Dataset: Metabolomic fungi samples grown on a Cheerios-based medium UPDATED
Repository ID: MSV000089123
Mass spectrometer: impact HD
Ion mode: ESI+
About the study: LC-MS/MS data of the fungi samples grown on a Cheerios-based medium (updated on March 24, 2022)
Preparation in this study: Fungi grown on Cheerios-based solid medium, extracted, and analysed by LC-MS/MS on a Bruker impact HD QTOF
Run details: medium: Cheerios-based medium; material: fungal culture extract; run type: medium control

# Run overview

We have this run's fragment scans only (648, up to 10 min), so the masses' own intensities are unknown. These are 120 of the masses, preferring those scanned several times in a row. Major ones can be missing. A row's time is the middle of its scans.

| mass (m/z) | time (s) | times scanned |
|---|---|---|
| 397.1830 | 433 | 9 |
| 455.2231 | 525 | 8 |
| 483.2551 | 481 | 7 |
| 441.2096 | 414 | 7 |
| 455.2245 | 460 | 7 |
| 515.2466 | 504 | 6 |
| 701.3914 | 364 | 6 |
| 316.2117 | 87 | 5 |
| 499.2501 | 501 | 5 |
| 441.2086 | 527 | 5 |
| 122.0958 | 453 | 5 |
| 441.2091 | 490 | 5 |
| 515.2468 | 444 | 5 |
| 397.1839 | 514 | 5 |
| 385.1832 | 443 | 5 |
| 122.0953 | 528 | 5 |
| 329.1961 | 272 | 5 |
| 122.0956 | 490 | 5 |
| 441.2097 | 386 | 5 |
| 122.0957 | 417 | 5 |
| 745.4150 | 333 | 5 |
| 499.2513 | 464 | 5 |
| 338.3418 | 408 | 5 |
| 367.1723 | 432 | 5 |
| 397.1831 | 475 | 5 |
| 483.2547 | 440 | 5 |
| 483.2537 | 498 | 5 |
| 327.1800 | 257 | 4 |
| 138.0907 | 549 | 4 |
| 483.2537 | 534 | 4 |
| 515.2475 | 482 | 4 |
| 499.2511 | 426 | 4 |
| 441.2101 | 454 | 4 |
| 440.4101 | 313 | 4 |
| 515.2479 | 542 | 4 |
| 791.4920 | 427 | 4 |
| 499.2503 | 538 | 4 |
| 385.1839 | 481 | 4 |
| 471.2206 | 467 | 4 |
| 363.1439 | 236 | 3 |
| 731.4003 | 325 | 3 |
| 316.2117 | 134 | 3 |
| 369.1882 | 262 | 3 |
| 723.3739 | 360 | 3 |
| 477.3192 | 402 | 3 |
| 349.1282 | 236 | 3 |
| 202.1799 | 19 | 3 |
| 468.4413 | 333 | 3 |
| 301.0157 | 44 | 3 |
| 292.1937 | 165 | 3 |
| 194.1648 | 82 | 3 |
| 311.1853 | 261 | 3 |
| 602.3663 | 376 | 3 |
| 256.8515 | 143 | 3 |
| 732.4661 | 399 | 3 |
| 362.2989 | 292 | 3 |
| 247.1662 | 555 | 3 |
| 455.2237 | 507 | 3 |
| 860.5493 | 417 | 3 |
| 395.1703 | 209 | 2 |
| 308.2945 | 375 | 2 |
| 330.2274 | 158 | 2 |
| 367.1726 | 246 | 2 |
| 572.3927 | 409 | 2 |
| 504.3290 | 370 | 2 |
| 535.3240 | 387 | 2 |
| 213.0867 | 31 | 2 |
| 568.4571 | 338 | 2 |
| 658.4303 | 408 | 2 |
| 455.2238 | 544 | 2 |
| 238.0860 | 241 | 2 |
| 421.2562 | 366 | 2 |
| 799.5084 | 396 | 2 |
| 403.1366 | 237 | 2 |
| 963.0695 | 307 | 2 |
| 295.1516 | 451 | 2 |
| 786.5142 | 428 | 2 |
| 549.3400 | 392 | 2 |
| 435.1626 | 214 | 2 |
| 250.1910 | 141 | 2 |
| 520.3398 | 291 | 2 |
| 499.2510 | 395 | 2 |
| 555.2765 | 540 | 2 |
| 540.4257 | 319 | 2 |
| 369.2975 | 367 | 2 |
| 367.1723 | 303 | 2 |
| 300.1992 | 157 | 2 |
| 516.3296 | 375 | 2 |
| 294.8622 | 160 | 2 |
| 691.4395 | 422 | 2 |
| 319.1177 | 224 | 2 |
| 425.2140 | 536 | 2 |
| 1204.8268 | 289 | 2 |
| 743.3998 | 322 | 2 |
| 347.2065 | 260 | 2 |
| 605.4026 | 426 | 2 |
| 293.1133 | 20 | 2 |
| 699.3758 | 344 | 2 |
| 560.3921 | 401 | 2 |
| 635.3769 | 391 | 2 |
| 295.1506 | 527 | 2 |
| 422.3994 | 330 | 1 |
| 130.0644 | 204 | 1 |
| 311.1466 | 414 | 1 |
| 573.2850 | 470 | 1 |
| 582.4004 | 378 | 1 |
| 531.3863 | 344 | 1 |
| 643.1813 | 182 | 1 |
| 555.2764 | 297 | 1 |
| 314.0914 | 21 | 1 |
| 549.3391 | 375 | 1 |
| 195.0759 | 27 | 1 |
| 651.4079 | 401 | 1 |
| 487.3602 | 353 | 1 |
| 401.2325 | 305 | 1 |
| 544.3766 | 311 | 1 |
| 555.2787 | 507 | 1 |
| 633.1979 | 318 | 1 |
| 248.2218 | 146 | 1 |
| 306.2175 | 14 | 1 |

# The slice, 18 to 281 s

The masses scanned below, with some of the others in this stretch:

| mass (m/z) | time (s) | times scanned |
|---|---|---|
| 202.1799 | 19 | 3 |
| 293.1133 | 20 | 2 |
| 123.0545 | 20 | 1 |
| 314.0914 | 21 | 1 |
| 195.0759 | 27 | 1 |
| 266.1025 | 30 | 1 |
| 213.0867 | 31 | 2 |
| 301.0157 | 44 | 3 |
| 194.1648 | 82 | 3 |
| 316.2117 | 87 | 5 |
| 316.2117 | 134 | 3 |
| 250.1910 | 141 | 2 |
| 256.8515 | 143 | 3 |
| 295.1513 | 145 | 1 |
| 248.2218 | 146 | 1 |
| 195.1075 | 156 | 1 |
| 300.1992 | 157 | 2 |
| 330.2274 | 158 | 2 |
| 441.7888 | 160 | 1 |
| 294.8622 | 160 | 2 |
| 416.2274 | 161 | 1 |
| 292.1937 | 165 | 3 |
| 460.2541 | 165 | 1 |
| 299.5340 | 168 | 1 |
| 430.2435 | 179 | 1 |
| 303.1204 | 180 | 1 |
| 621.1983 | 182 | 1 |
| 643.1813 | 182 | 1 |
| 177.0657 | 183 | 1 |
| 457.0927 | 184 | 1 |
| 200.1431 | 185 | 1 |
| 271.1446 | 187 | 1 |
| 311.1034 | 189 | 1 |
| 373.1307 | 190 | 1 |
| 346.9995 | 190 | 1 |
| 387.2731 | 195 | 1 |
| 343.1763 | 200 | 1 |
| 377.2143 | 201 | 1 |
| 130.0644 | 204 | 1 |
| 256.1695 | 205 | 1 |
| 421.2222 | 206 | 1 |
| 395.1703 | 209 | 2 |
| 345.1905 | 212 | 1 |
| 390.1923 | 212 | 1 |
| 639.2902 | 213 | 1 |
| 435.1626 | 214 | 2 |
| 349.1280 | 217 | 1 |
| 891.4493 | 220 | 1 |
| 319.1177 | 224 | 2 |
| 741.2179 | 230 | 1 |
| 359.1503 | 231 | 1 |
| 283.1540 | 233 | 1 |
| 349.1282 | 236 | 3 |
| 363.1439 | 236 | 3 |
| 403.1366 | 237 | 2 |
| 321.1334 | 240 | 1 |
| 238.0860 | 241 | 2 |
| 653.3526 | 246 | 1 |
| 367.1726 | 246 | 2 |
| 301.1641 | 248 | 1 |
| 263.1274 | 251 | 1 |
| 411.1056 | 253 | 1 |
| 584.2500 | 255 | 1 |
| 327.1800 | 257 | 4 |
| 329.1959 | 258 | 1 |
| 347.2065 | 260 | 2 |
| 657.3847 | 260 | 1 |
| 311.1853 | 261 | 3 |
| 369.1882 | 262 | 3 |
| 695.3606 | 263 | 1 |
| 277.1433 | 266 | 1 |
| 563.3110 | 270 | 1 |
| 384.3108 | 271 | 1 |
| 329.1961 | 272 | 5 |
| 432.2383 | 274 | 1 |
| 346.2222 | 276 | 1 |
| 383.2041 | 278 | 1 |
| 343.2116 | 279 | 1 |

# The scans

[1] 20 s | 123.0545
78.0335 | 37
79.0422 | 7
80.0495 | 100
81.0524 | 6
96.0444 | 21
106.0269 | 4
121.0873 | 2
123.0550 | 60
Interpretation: Best structure, with high confidence: Nicotinamide, NC(=O)c1cccnc1 (C6H6N2O, [M+H]+). (p = 0.91). Class: Pyridines and derivatives.
Structure candidates for C6H6N2O [M+H]+, most likely first:
  0.91 Nicotinamide, NC(=O)c1cccnc1
  0.09 none of these
Annotated peaks:
  78.0335 = C5H4N+
  80.0495 = C5H6N+
  96.0444 = C5H6NO+
  123.0550 = precursor

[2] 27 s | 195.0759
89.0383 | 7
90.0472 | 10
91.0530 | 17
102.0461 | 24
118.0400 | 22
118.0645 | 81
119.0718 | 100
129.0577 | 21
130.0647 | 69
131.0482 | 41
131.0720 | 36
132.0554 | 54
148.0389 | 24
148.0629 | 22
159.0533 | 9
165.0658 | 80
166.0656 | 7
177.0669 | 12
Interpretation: Ion formula C9H11N2O3+; adduct and structure open. (p = 1.00).
Annotated peaks:
  89.0383 = C7H5+
  91.0530 = C7H7+
  102.0461 = C8H6+•
  118.0400 = C8H6O+•
  118.0645 = C8H8N+
  119.0718 = C8H9N+•
  148.0389 = C8H6NO2+
  148.0629 = C8H8N2O+•
  165.0658 = C8H9N2O2+

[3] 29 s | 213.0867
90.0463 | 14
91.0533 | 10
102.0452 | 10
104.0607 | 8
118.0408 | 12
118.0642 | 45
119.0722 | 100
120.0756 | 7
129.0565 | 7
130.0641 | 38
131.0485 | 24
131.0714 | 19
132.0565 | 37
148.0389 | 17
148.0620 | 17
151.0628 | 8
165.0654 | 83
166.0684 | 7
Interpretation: C9H12N2O4, [M+H]+: NC(CO)C(O)c1ccc([N+](=O)[O-])cc1 or an isomer (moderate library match). Belongs to Benzenoids > Benzene and substituted derivatives.
Annotated peaks:
  118.0408 = C8H6O+•
  118.0642 = C8H8N+
  119.0722 = C8H9N+•
  148.0389 = C8H6NO2+
  148.0620 = C8H8N2O+•
  165.0654 = C8H9N2O2+

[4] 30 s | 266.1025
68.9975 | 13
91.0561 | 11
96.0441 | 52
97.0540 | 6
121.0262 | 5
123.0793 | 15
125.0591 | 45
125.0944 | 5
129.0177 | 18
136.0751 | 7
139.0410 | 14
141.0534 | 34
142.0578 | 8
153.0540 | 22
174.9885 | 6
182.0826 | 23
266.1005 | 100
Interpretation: C13H16NO5+ fits the precursor's mass; [M+H]+ of C13H15NO5. Structure not assigned.
Annotated peaks:
  68.9975 = C3HO2+
  96.0441 = C5H6NO+
  123.0793 = C8H11O+
  125.0591 = C7H9O2+
  129.0177 = C5H5O4+
  136.0751 = C8H10NO+
  141.0534 = C7H9O3+
  153.0540 = C8H9O3+
  266.1005 = precursor

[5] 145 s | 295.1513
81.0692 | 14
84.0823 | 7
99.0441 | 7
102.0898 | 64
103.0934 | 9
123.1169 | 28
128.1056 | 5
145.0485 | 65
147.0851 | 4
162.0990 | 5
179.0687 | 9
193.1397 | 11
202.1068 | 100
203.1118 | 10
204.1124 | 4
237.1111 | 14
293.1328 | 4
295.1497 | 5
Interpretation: Low-mass fragments fit 123.1169 C9H15+, 99.0441 C5H7O2+, 81.0692 C6H9+. Formula: undetermined. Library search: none.

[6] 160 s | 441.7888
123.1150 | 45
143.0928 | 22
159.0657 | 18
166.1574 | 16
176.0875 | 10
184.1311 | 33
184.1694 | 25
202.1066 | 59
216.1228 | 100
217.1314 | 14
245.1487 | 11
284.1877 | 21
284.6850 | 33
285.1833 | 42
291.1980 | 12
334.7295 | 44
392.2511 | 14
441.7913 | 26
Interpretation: Low-mass fragments fit 159.0657 C8H7N4+. Formula: undetermined. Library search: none.

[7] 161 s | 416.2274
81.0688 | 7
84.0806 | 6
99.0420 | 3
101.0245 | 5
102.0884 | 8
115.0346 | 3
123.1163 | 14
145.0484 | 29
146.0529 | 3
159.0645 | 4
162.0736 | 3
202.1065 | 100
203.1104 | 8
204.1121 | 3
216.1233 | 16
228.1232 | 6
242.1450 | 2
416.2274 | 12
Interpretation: Ion C20H34NO8+, likely [M+H]+ of C20H33NO8; structure open. (p = 0.92).
Annotated peaks:
  81.0688 = C6H9+
  84.0806 = C5H10N+
  123.1163 = C9H15+
  145.0484 = C6H9O4+
  159.0645 = C7H11O4+
  202.1065 = C9H16NO4+
  228.1232 = C11H18NO4+
  416.2274 = precursor

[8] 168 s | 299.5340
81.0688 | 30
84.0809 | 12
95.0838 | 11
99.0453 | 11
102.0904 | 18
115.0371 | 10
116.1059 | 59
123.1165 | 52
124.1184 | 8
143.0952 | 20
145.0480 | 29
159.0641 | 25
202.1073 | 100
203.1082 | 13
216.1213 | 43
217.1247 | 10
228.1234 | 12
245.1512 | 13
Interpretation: Low-mass fragments fit 84.0809 C5H10N+, 81.0688 C6H9+. Formula: undetermined. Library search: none.

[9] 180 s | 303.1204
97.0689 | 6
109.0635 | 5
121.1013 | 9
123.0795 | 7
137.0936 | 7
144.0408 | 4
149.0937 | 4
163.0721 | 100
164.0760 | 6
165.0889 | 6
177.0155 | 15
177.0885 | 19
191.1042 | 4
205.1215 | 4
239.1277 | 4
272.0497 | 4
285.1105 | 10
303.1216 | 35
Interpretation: Ion C15H20NaO5+, likely [M+Na]+ of C15H20O5; structure open. (p = 0.92).
Annotated peaks:
  109.0635 = C7H9O+
  121.1013 = C9H13+
  123.0795 = C8H11O+
  137.0936 = C7H14NaO+
  149.0937 = C8H14NaO+
  163.0721 = C8H12NaO2+
  165.0889 = C8H14NaO2+
  177.0155 = C7H6NaO4+
  177.0885 = C9H14NaO2+
  191.1042 = C10H16NaO2+
  239.1277 = C13H19O4+
  303.1216 = precursor

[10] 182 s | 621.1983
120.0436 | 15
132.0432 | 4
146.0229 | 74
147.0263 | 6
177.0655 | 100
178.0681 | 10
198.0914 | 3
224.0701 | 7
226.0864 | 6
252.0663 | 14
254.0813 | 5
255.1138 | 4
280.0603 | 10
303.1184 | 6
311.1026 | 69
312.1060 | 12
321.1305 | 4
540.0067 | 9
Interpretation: Tentative composition C34H29N4O8+. (p = 0.75).
Annotated peaks:
  120.0436 = C7H6NO+
  132.0432 = C8H6NO+
  177.0655 = C9H9N2O2+
  224.0701 = C14H10NO2+
  226.0864 = C14H12NO2+
  254.0813 = C15H12NO3+
  280.0603 = C16H10NO4+
  311.1026 = C17H15N2O4+

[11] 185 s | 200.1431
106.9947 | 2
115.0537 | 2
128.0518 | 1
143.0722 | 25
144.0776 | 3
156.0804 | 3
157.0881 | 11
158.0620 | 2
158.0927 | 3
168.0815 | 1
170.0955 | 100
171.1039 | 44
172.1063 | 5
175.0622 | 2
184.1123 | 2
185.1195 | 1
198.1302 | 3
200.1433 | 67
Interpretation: Ion C14H18N+, likely [M+H]+ of C14H17N; structure open. (p = 0.98). Class: Quinolines and derivatives.
Annotated peaks:
  143.0722 = C10H9N+•
  157.0881 = C11H11N+•
  170.0955 = C12H12N+
  171.1039 = C12H13N+•
  200.1433 = precursor

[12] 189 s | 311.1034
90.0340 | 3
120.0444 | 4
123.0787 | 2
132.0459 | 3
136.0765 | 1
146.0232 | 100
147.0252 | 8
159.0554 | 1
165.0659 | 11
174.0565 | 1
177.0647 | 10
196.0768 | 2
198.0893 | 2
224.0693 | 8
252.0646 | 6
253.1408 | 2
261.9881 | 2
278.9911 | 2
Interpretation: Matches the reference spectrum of Cyclopenol. Formula C17H14N2O4, ion [M+H]+, structure CN1C(=O)c2ccccc2NC(=O)C12OC2c1cccc(O)c1. Class: Benzodiazepines.
Annotated peaks:
  120.0444 = C7H6NO+
  159.0554 = C9H7N2O+
  177.0647 = C9H9N2O2+
  224.0693 = C14H10NO2+
  252.0646 = C15H10NO3+

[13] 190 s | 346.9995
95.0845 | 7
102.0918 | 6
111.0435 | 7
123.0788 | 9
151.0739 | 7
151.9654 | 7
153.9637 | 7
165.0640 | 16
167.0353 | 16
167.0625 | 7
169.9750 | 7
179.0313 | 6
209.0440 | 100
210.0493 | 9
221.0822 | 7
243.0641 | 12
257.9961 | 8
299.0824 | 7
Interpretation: Low-mass fragments fit 111.0435 C6H7O2+, 95.0845 C7H11+. Formula: undetermined. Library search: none.

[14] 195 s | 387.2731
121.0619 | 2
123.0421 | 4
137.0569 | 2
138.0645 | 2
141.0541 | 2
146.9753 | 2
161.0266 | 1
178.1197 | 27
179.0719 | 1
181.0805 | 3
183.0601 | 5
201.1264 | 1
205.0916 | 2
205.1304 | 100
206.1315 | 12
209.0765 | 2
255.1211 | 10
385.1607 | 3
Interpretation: Ion formula C20H36N4NaO2+; adduct and structure open. (p = 0.98).
Annotated peaks:
  178.1197 = C9H17NNaO+
  205.1304 = C10H18N2NaO+

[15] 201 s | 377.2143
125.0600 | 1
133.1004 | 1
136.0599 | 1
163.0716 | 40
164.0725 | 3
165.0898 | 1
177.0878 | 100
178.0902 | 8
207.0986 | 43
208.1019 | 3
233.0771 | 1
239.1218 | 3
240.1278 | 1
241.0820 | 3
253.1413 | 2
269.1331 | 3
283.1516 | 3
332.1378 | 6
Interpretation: C14H28N6O6, [M+H]+, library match (level 2). SMILES COCN(CO)c1nc(N(COC)COC)nc(N(COC)COC)n1.
Annotated peaks:
  133.1004 = C10H13+
  177.0878 = C7H9N6+
  207.0986 = C8H11N6O+

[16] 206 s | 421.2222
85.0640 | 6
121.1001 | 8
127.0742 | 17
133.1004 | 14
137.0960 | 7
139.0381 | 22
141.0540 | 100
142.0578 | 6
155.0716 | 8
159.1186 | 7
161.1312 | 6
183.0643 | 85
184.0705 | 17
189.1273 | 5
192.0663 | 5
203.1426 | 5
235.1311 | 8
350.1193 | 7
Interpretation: Ion C23H33O7+, likely [M+H]+ of C23H32O7; structure open. (p = 0.80). Class: Pyrans.
Structure candidates for C23H32O7 [M+H]+, most likely first:
  0.07 Norpenicyrone, COc1cc(=O)oc(C(C)(O)C=C(C)C(O)C(C)=CC2(C)OC(C)C3(C)OC23)c1C
  0.05 COc1cc(=O)oc(C(C)(O)C(O)C(C)=CC(C)=CC2(C)OC(C)C3(C)OC23)c1C
  0.88 none of these
Annotated peaks:
  85.0640 = C5H9O+
  121.1001 = C9H13+
  127.0742 = C7H11O2+
  133.1004 = C10H13+
  137.0960 = C9H13O+
  139.0381 = C7H7O3+
  141.0540 = C7H9O3+
  161.1312 = C12H17+
  183.0643 = C9H11O4+
  189.1273 = C13H17O+
  203.1426 = C14H19O+
  235.1311 = C14H19O3+

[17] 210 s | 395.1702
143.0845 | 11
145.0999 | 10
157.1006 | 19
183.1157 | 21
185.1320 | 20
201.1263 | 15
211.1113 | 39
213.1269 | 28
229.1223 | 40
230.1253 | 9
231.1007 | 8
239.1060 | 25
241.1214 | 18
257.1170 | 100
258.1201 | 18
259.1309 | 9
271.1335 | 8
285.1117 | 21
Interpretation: Ion C20H27O8+, likely [M+H]+ of C20H26O8; structure open. (p = 0.97). Class: Prenol lipids.
Structure candidates for C20H26O8 [M+H]+, most likely first:
  0.13 C=C1CC2OC(=O)C(C)C2C(CC(=O)O)(C(=O)OC)C1CCC(C)=CC(=O)O
  0.11 pseudolaric acid B3, COC(=O)C1=CCC23CCC(C(C)(CCC(=O)O)OC2=O)C3(OC(C)=O)CC1
  0.76 none of these
Annotated peaks:
  143.0845 = C11H11+
  145.0999 = C11H13+
  157.1006 = C12H13+
  183.1157 = C14H15+
  185.1320 = C14H17+
  201.1263 = C14H17O+
  211.1113 = C15H15O+
  213.1269 = C15H17O+
  229.1223 = C15H17O2+
  231.1007 = C14H15O3+
  241.1214 = C16H17O2+
  257.1170 = C16H17O3+
  259.1309 = C16H19O3+
  285.1117 = C17H17O4+

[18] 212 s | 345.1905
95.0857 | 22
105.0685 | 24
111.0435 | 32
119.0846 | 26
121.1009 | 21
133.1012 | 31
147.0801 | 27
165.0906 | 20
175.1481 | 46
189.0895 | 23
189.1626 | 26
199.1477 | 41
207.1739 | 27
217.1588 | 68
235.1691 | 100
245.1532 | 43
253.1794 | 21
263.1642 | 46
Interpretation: Ion C17H29O7+, likely [M+H]+ of C17H28O7; structure open. (p = 0.98).
Structure candidates for C17H28O7 [M+H]+, most likely first:
  0.10 3-hydroxytetradec-13-ene-1,3,4-tricarboxylic acid, C=CCCCCCCCCC(C(=O)O)C(O)(CCC(=O)O)C(=O)O
  0.06 O=C1CCC(C(=O)O)(C(CCCCCCCCCCO)C(=O)O)O1
  0.03 O=C(O)CCCCCCCCCCC(=O)CC(CC(=O)O)C(=O)O (in silico)
  0.81 none of these
Annotated peaks:
  95.0857 = C7H11+
  105.0685 = C8H9+
  111.0435 = C6H7O2+
  119.0846 = C9H11+
  121.1009 = C9H13+
  133.1012 = C10H13+
  147.0801 = C10H11O+
  165.0906 = C10H13O2+
  175.1481 = C13H19+
  189.0895 = C12H13O2+
  189.1626 = C14H21+
  199.1477 = C15H19+
  207.1739 = C14H23O+
  217.1588 = C15H21O+
  235.1691 = C15H23O2+
  245.1532 = C16H21O2+
  253.1794 = C15H25O3+
  263.1642 = C16H23O3+

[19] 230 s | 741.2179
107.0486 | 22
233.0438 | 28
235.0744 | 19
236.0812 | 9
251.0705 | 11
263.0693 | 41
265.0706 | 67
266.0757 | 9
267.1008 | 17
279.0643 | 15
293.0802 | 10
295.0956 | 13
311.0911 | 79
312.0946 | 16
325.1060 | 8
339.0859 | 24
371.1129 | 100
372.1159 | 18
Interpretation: Ion formula C40H37O14+; adduct and structure open. (p = 0.96).
Annotated peaks:
  107.0486 = C7H7O+
  233.0438 = C12H9O5+
  235.0744 = C16H11O2+
  263.0693 = C17H11O3+
  265.0706 = C13H13O6+
  267.1008 = C17H15O3+
  279.0643 = C17H11O4+
  293.0802 = C18H13O4+
  295.0956 = C18H15O4+
  311.0911 = C18H15O5+
  325.1060 = C19H17O5+
  339.0859 = C19H15O6+

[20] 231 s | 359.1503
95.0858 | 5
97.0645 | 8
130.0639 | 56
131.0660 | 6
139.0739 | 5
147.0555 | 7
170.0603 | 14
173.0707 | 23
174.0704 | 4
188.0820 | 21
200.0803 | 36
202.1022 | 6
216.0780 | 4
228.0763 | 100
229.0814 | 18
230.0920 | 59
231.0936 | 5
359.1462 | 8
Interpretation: Ion C21H19N4O2+, likely [M+H]+ of C21H18N4O2; structure open. (p = 0.96). Class: Diazanaphthalenes.
Annotated peaks:
  95.0858 = C7H11+
  97.0645 = C6H9O+
  130.0639 = C9H8N+
  147.0555 = C8H7N2O+
  170.0603 = C11H8NO+
  173.0707 = C10H9N2O+
  188.0820 = C10H10N3O+
  200.0803 = C11H10N3O+
  228.0763 = C12H10N3O2+
  230.0920 = C12H12N3O2+
  359.1462 = precursor

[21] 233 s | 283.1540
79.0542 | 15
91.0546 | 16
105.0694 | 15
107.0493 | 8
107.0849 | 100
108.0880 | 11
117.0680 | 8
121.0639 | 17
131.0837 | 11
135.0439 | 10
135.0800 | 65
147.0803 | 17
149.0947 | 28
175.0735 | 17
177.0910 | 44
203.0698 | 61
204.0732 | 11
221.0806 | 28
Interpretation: Ion C15H23O5+, likely [M+H]+ of C15H22O5; structure open. (p = 0.92).
Annotated peaks:
  79.0542 = C6H7+
  91.0546 = C7H7+
  105.0694 = C8H9+
  107.0493 = C7H7O+
  107.0849 = C8H11+
  121.0639 = C8H9O+
  135.0439 = C8H7O2+
  135.0800 = C9H11O+
  147.0803 = C10H11O+
  149.0947 = C10H13O+
  177.0910 = C11H13O2+
  203.0698 = C12H11O3+
  221.0806 = C12H13O4+

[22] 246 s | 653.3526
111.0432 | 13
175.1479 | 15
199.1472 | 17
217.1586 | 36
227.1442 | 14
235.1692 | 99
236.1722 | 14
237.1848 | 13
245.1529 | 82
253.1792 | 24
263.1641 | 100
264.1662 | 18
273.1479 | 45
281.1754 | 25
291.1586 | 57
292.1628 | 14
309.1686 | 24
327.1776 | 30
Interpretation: Ion formula C34H53O12+; adduct and structure open. (p = 0.99).
Annotated peaks:
  111.0432 = C6H7O2+
  175.1479 = C13H19+
  199.1472 = C15H19+
  217.1586 = C15H21O+
  235.1692 = C15H23O2+
  237.1848 = C15H25O2+
  245.1529 = C16H21O2+
  253.1792 = C15H25O3+
  263.1641 = C16H23O3+
  273.1479 = C17H21O3+
  291.1586 = C17H23O4+
  309.1686 = C17H25O5+
  327.1776 = C17H27O6+

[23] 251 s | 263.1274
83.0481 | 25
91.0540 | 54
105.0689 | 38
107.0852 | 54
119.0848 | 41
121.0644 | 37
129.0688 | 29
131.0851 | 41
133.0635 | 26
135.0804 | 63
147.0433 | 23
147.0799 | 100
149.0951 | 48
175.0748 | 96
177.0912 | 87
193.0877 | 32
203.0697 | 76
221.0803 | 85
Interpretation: Ion C15H19O4+, likely [M+H]+ of C15H18O4; structure open. (p = 0.94).
Structure candidates for C15H18O4 [M+H]+, most likely first:
  0.14 CC=CC(=O)C1C(=O)OC(C)(C=CC=CCC)C1=O
  0.10 Cyclogregatin, CCC=CC=CC1(C)OC2=C(C(=O)CC(C)O2)C1=O
  0.76 none of these
Annotated peaks:
  83.0481 = C5H7O+
  91.0540 = C7H7+
  105.0689 = C8H9+
  107.0852 = C8H11+
  119.0848 = C9H11+
  121.0644 = C8H9O+
  129.0688 = C10H9+
  131.0851 = C10H11+
  133.0635 = C9H9O+
  135.0804 = C9H11O+
  147.0433 = C9H7O2+
  147.0799 = C10H11O+
  149.0951 = C10H13O+
  175.0748 = C11H11O2+
  177.0912 = C11H13O2+
  203.0697 = C12H11O3+
  221.0803 = C12H13O4+

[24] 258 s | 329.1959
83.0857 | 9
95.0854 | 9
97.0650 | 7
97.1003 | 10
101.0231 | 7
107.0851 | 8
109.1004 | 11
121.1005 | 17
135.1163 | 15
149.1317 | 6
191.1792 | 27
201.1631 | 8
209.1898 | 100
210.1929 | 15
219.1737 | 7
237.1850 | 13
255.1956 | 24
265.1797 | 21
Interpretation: [M+H]+ of C17H28O6. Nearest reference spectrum 2-[(1S)-1-carboxyundecyl]-5-oxotetrahydrofuran-2-carboxylic acid, CCCCCCCCCCC(C(=O)O)C1(C(=O)O)CCC(=O)O1; the fit is partial, so an isomer is as likely. Branching and double-bond position are not determined by this spectrum. Class: Organic acids and derivatives / Carboxylic acids and derivatives.
Annotated peaks:
  83.0857 = C6H11+
  95.0854 = C7H11+
  97.0650 = C6H9O+
  101.0231 = C4H5O3+
  107.0851 = C8H11+
  109.1004 = C8H13+
  121.1005 = C9H13+
  135.1163 = C10H15+
  191.1792 = C14H23+
  201.1631 = C15H21+
  209.1898 = C14H25O+
  219.1737 = C15H23O+
  237.1850 = C15H25O2+
  255.1956 = C15H27O3+
  265.1797 = C16H25O3+

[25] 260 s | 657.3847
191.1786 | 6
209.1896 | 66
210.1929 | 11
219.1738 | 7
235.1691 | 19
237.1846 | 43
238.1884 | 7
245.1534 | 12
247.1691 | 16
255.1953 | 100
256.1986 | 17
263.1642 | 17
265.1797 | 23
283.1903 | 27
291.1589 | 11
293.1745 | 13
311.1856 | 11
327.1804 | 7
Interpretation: Comes out with scan 24, and together they fit one molecule, C17H28O6, as [M+H]+ there and [2M+H]+ here. That would make the ion C34H57O12+.
Annotated peaks:
  191.1786 = C14H23+
  209.1896 = C14H25O+
  219.1738 = C15H23O+
  235.1691 = C15H23O2+
  237.1846 = C15H25O2+
  245.1534 = C16H21O2+
  247.1691 = C16H23O2+
  255.1953 = C15H27O3+
  263.1642 = C16H23O3+
  265.1797 = C16H25O3+
  283.1903 = C16H27O4+
  291.1589 = C17H23O4+
  293.1745 = C17H25O4+
  327.1804 = C17H27O6+

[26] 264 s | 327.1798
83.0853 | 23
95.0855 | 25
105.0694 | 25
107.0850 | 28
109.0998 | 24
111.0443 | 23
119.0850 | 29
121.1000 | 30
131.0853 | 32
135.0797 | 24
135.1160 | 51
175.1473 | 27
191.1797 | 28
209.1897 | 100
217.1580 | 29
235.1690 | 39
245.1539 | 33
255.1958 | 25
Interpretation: Ion C17H27O6+, likely [M+H]+ of C17H26O6; structure open. (p = 0.89).
Structure candidates for C17H26O6 [M+H]+, most likely first:
  0.16 2-(1-carboxyundec-10-enyl)-5-oxooxolane-2-carboxylic acid, C=CCCCCCCCCC(C(=O)O)C1(C(=O)O)CCC(=O)O1
  0.84 none of these
Annotated peaks:
  83.0853 = C6H11+
  95.0855 = C7H11+
  105.0694 = C8H9+
  107.0850 = C8H11+
  109.0998 = C8H13+
  111.0443 = C6H7O2+
  119.0850 = C9H11+
  121.1000 = C9H13+
  131.0853 = C10H11+
  135.0797 = C9H11O+
  135.1160 = C10H15+
  175.1473 = C13H19+
  209.1897 = C14H25O+
  217.1580 = C15H21O+
  235.1690 = C15H23O2+

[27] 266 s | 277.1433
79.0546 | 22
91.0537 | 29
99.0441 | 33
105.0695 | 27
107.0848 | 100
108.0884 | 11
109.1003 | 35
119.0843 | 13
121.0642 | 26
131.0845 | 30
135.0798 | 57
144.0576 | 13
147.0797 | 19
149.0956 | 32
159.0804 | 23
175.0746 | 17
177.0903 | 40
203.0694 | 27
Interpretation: Ion formula C16H21O4+; adduct and structure open. (p = 1.00).
Annotated peaks:
  79.0546 = C6H7+
  91.0537 = C7H7+
  99.0441 = C5H7O2+
  105.0695 = C8H9+
  107.0848 = C8H11+
  109.1003 = C8H13+
  119.0843 = C9H11+
  121.0642 = C8H9O+
  131.0845 = C10H11+
  135.0798 = C9H11O+
  147.0797 = C10H11O+
  149.0956 = C10H13O+
  159.0804 = C11H11O+
  175.0746 = C11H11O2+
  177.0903 = C11H13O2+
  203.0694 = C12H11O3+

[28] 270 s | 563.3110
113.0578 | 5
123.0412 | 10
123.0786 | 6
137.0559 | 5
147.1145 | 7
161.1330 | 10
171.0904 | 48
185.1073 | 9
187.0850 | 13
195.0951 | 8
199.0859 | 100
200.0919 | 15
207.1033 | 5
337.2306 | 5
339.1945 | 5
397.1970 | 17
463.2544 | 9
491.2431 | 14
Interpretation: [M+H]+ of C33H42N2O6; probably Teraspiridole A, CC(=O)OC1CC2C(C)(C)OC(=O)C=CC2(C)C2CCC3(C)OC4(CC3C12C)c1ccccc1N1C(=O)C(C)NC14 or a near isomer. (p = 0.74). Class: Naphthofurans.
Structure candidates for C33H42N2O6 [M+H]+, most likely first:
  0.45 Teraspiridole A, CC(=O)OC1CC2C(C)(C)OC(=O)C=CC2(C)C2CCC3(C)OC4(CC3C12C)c1ccccc1N1C(=O)C(C)NC14
  0.55 none of these
Annotated peaks:
  171.0904 = C11H11N2+
  185.1073 = C12H13N2+
  187.0850 = C11H11N2O+
  199.0859 = C12H11N2O+
  337.2306 = C15H33N2O6+
  339.1945 = C22H27O3+

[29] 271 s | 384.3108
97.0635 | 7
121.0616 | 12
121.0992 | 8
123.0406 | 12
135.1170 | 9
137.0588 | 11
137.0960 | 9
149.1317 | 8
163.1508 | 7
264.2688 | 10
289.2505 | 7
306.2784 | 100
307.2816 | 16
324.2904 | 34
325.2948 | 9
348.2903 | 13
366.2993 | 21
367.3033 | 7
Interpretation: Precursor loses H2O to 366.2993. Low-mass fragments fit 149.1317 C11H17+, 137.0960 C9H13O+, 135.1170 C10H15+. Formula: undetermined. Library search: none.

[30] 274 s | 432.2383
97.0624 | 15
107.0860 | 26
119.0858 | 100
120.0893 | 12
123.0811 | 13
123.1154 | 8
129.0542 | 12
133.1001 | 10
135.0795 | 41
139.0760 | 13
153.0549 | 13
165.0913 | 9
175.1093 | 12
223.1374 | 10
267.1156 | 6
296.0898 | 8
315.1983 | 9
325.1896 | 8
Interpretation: Ion formula C24H34NO6+; adduct and structure open. (p = 0.98).
Annotated peaks:
  107.0860 = C8H11+
  119.0858 = C9H11+
  123.1154 = C9H15+
  129.0542 = C6H9O3+
  133.1001 = C10H13+
  135.0795 = C9H11O+
  153.0549 = C8H9O3+
  165.0913 = C10H13O2+

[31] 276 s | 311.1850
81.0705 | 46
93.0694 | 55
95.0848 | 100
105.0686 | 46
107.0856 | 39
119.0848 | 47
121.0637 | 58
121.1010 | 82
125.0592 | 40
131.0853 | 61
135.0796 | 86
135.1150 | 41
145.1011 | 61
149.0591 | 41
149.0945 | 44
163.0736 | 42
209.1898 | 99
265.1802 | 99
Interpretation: Ion formula C17H27O5+; adduct and structure open. (p = 0.96).
Annotated peaks:
  81.0705 = C6H9+
  93.0694 = C7H9+
  95.0848 = C7H11+
  105.0686 = C8H9+
  107.0856 = C8H11+
  119.0848 = C9H11+
  121.0637 = C8H9O+
  121.1010 = C9H13+
  125.0592 = C7H9O2+
  131.0853 = C10H11+
  135.0796 = C9H11O+
  145.1011 = C11H13+
  149.0591 = C9H9O2+
  209.1898 = C14H25O+

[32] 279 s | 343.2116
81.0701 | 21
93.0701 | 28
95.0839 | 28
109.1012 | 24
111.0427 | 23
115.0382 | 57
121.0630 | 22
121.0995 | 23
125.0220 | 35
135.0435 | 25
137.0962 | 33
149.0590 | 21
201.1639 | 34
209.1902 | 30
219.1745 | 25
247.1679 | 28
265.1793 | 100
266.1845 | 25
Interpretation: Ion C18H31O6+, likely [M+H]+ of C18H30O6; structure open. (p = 0.92).
Annotated peaks:
  81.0701 = C6H9+
  93.0701 = C7H9+
  109.1012 = C8H13+
  111.0427 = C6H7O2+
  115.0382 = C5H7O3+
  125.0220 = C6H5O3+
  135.0435 = C8H7O2+
  137.0962 = C9H13O+
  149.0590 = C9H9O2+
  201.1639 = C15H21+
  209.1902 = C14H25O+
  247.1679 = C16H23O2+
  265.1793 = C16H25O3+

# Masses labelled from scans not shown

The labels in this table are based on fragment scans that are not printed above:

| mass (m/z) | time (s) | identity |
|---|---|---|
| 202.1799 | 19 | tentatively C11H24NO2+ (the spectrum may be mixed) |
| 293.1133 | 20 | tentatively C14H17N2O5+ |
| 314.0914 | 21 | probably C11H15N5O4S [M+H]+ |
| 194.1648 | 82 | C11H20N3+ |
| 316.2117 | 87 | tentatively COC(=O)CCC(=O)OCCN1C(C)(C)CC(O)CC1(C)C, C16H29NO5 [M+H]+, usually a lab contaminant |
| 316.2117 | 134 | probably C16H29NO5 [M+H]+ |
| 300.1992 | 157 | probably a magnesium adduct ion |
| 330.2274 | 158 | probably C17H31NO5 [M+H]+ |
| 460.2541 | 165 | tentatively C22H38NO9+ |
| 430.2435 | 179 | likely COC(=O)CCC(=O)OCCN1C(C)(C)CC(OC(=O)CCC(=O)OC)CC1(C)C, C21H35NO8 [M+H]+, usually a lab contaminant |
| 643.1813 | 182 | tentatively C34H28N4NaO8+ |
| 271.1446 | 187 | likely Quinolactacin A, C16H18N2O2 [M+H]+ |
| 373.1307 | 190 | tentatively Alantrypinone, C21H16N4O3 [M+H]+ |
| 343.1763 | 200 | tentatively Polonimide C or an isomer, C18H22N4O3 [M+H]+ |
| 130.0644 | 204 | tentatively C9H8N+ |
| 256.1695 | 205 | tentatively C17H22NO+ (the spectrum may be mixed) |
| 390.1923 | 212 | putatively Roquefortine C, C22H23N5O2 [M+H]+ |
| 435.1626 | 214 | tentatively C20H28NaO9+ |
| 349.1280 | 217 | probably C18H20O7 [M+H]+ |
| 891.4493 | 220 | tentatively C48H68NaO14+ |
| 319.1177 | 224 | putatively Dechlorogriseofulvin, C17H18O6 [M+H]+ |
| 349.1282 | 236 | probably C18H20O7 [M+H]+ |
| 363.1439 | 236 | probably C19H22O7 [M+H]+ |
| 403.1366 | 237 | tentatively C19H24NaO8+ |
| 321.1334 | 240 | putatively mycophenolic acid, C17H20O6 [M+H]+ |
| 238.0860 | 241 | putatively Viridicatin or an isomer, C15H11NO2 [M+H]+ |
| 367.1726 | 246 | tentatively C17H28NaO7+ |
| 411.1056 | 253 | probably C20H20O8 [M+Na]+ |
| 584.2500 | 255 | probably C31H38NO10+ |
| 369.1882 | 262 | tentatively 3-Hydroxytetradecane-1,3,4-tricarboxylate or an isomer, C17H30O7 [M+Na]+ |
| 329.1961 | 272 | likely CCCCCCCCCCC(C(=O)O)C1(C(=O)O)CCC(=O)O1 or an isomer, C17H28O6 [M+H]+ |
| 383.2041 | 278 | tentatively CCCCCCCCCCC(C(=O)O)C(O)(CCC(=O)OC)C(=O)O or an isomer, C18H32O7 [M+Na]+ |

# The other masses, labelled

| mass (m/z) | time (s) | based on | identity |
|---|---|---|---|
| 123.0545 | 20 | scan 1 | Nicotinamide, C6H6N2O [M+H]+ |
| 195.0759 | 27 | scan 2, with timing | probably [M+H-H2O]+ of the molecule that gives 213.0867 (tentatively NC(CO)C(O)c1ccc([N+](=O)[O-])cc1 or an isomer) |
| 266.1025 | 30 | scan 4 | probably C13H15NO5 [M+H]+ |
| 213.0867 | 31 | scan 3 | tentatively NC(CO)C(O)c1ccc([N+](=O)[O-])cc1 or an isomer, C9H12N2O4 [M+H]+ |
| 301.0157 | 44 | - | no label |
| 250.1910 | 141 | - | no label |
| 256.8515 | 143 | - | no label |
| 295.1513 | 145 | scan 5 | no label |
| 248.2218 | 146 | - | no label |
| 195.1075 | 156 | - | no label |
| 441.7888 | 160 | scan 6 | no label |
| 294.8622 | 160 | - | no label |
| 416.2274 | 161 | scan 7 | probably C20H33NO8 [M+H]+ |
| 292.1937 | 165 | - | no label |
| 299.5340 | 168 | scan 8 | no label |
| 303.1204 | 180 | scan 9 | probably C15H20O5 [M+Na]+ |
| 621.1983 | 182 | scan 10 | tentatively C34H29N4O8+ |
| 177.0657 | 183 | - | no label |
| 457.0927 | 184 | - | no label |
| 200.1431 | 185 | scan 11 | probably C14H17N [M+H]+ |
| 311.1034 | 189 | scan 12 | putatively Cyclopenol, C17H14N2O4 [M+H]+ |
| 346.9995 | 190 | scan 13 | no label |
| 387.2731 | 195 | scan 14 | C20H36N4NaO2+ |
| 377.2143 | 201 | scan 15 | putatively COCN(CO)c1nc(N(COC)COC)nc(N(COC)COC)n1, C14H28N6O6 [M+H]+, usually a lab contaminant |
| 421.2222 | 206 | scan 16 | probably C23H32O7 [M+H]+ |
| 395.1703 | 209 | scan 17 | probably C20H26O8 [M+H]+ |
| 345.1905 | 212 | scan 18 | probably C17H28O7 [M+H]+ |
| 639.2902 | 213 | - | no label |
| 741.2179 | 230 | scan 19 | C40H37O14+ |
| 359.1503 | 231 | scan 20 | probably C21H18N4O2 [M+H]+ |
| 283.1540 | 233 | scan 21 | probably C15H22O5 [M+H]+ |
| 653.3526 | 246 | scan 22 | C34H53O12+ |
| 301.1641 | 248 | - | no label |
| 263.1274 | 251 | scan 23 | probably C15H18O4 [M+H]+ |
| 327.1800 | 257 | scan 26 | probably C17H26O6 [M+H]+ |
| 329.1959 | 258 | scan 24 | tentatively 2-[(1S)-1-carboxyundecyl]-5-oxotetrahydrofuran-2-carboxylic acid or an isomer, C17H28O6 [M+H]+ |
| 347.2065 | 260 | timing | probably [M+H]+ of the molecule that gives 369.1882 (tentatively 3-Hydroxytetradecane-1,3,4-tricarboxylate or an isomer) |
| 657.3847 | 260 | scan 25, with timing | probably [2M+H]+ of the molecule that gives 329.1959 (C17H28O6) |
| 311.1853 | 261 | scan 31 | C17H27O5+ |
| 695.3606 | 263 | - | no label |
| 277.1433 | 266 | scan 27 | C16H21O4+ |
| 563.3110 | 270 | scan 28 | likely Teraspiridole A or an isomer, C33H42N2O6 [M+H]+ |
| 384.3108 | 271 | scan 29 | no label |
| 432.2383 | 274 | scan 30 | C24H34NO6+ |
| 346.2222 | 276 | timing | probably [M+NH4]+ of the molecule that gives 329.1961 (likely CCCCCCCCCCC(C(=O)O)C1(C(=O)O)CCC(=O)O1 or an isomer) |
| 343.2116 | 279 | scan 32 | probably C18H30O6 [M+H]+ |

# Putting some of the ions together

- At 31 s, 2 masses probably come from one molecule, tentatively NC(CO)C(O)c1ccc([N+](=O)[O-])cc1 or an isomer (C9H12N2O4): 213.0867 [M+H]+ and 195.0759 [M+H-H2O]+.
- At 258 s, 2 masses probably come from one molecule, tentatively 2-[(1S)-1-carboxyundecyl]-5-oxotetrahydrofuran-2-carboxylic acid or an isomer (C17H28O6): 329.1959 [M+H]+ and 657.3847 [2M+H]+.
- At 262 s, 2 masses probably come from one molecule, tentatively 3-Hydroxytetradecane-1,3,4-tricarboxylate or an isomer (C17H30O7): 369.1882 [M+Na]+ and 347.2065 [M+H]+.
- At 272 s, 2 masses probably come from one molecule, likely CCCCCCCCCCC(C(=O)O)C1(C(=O)O)CCC(=O)O1 or an isomer (C17H28O6): 329.1961 [M+H]+ and 346.2222 [M+NH4]+.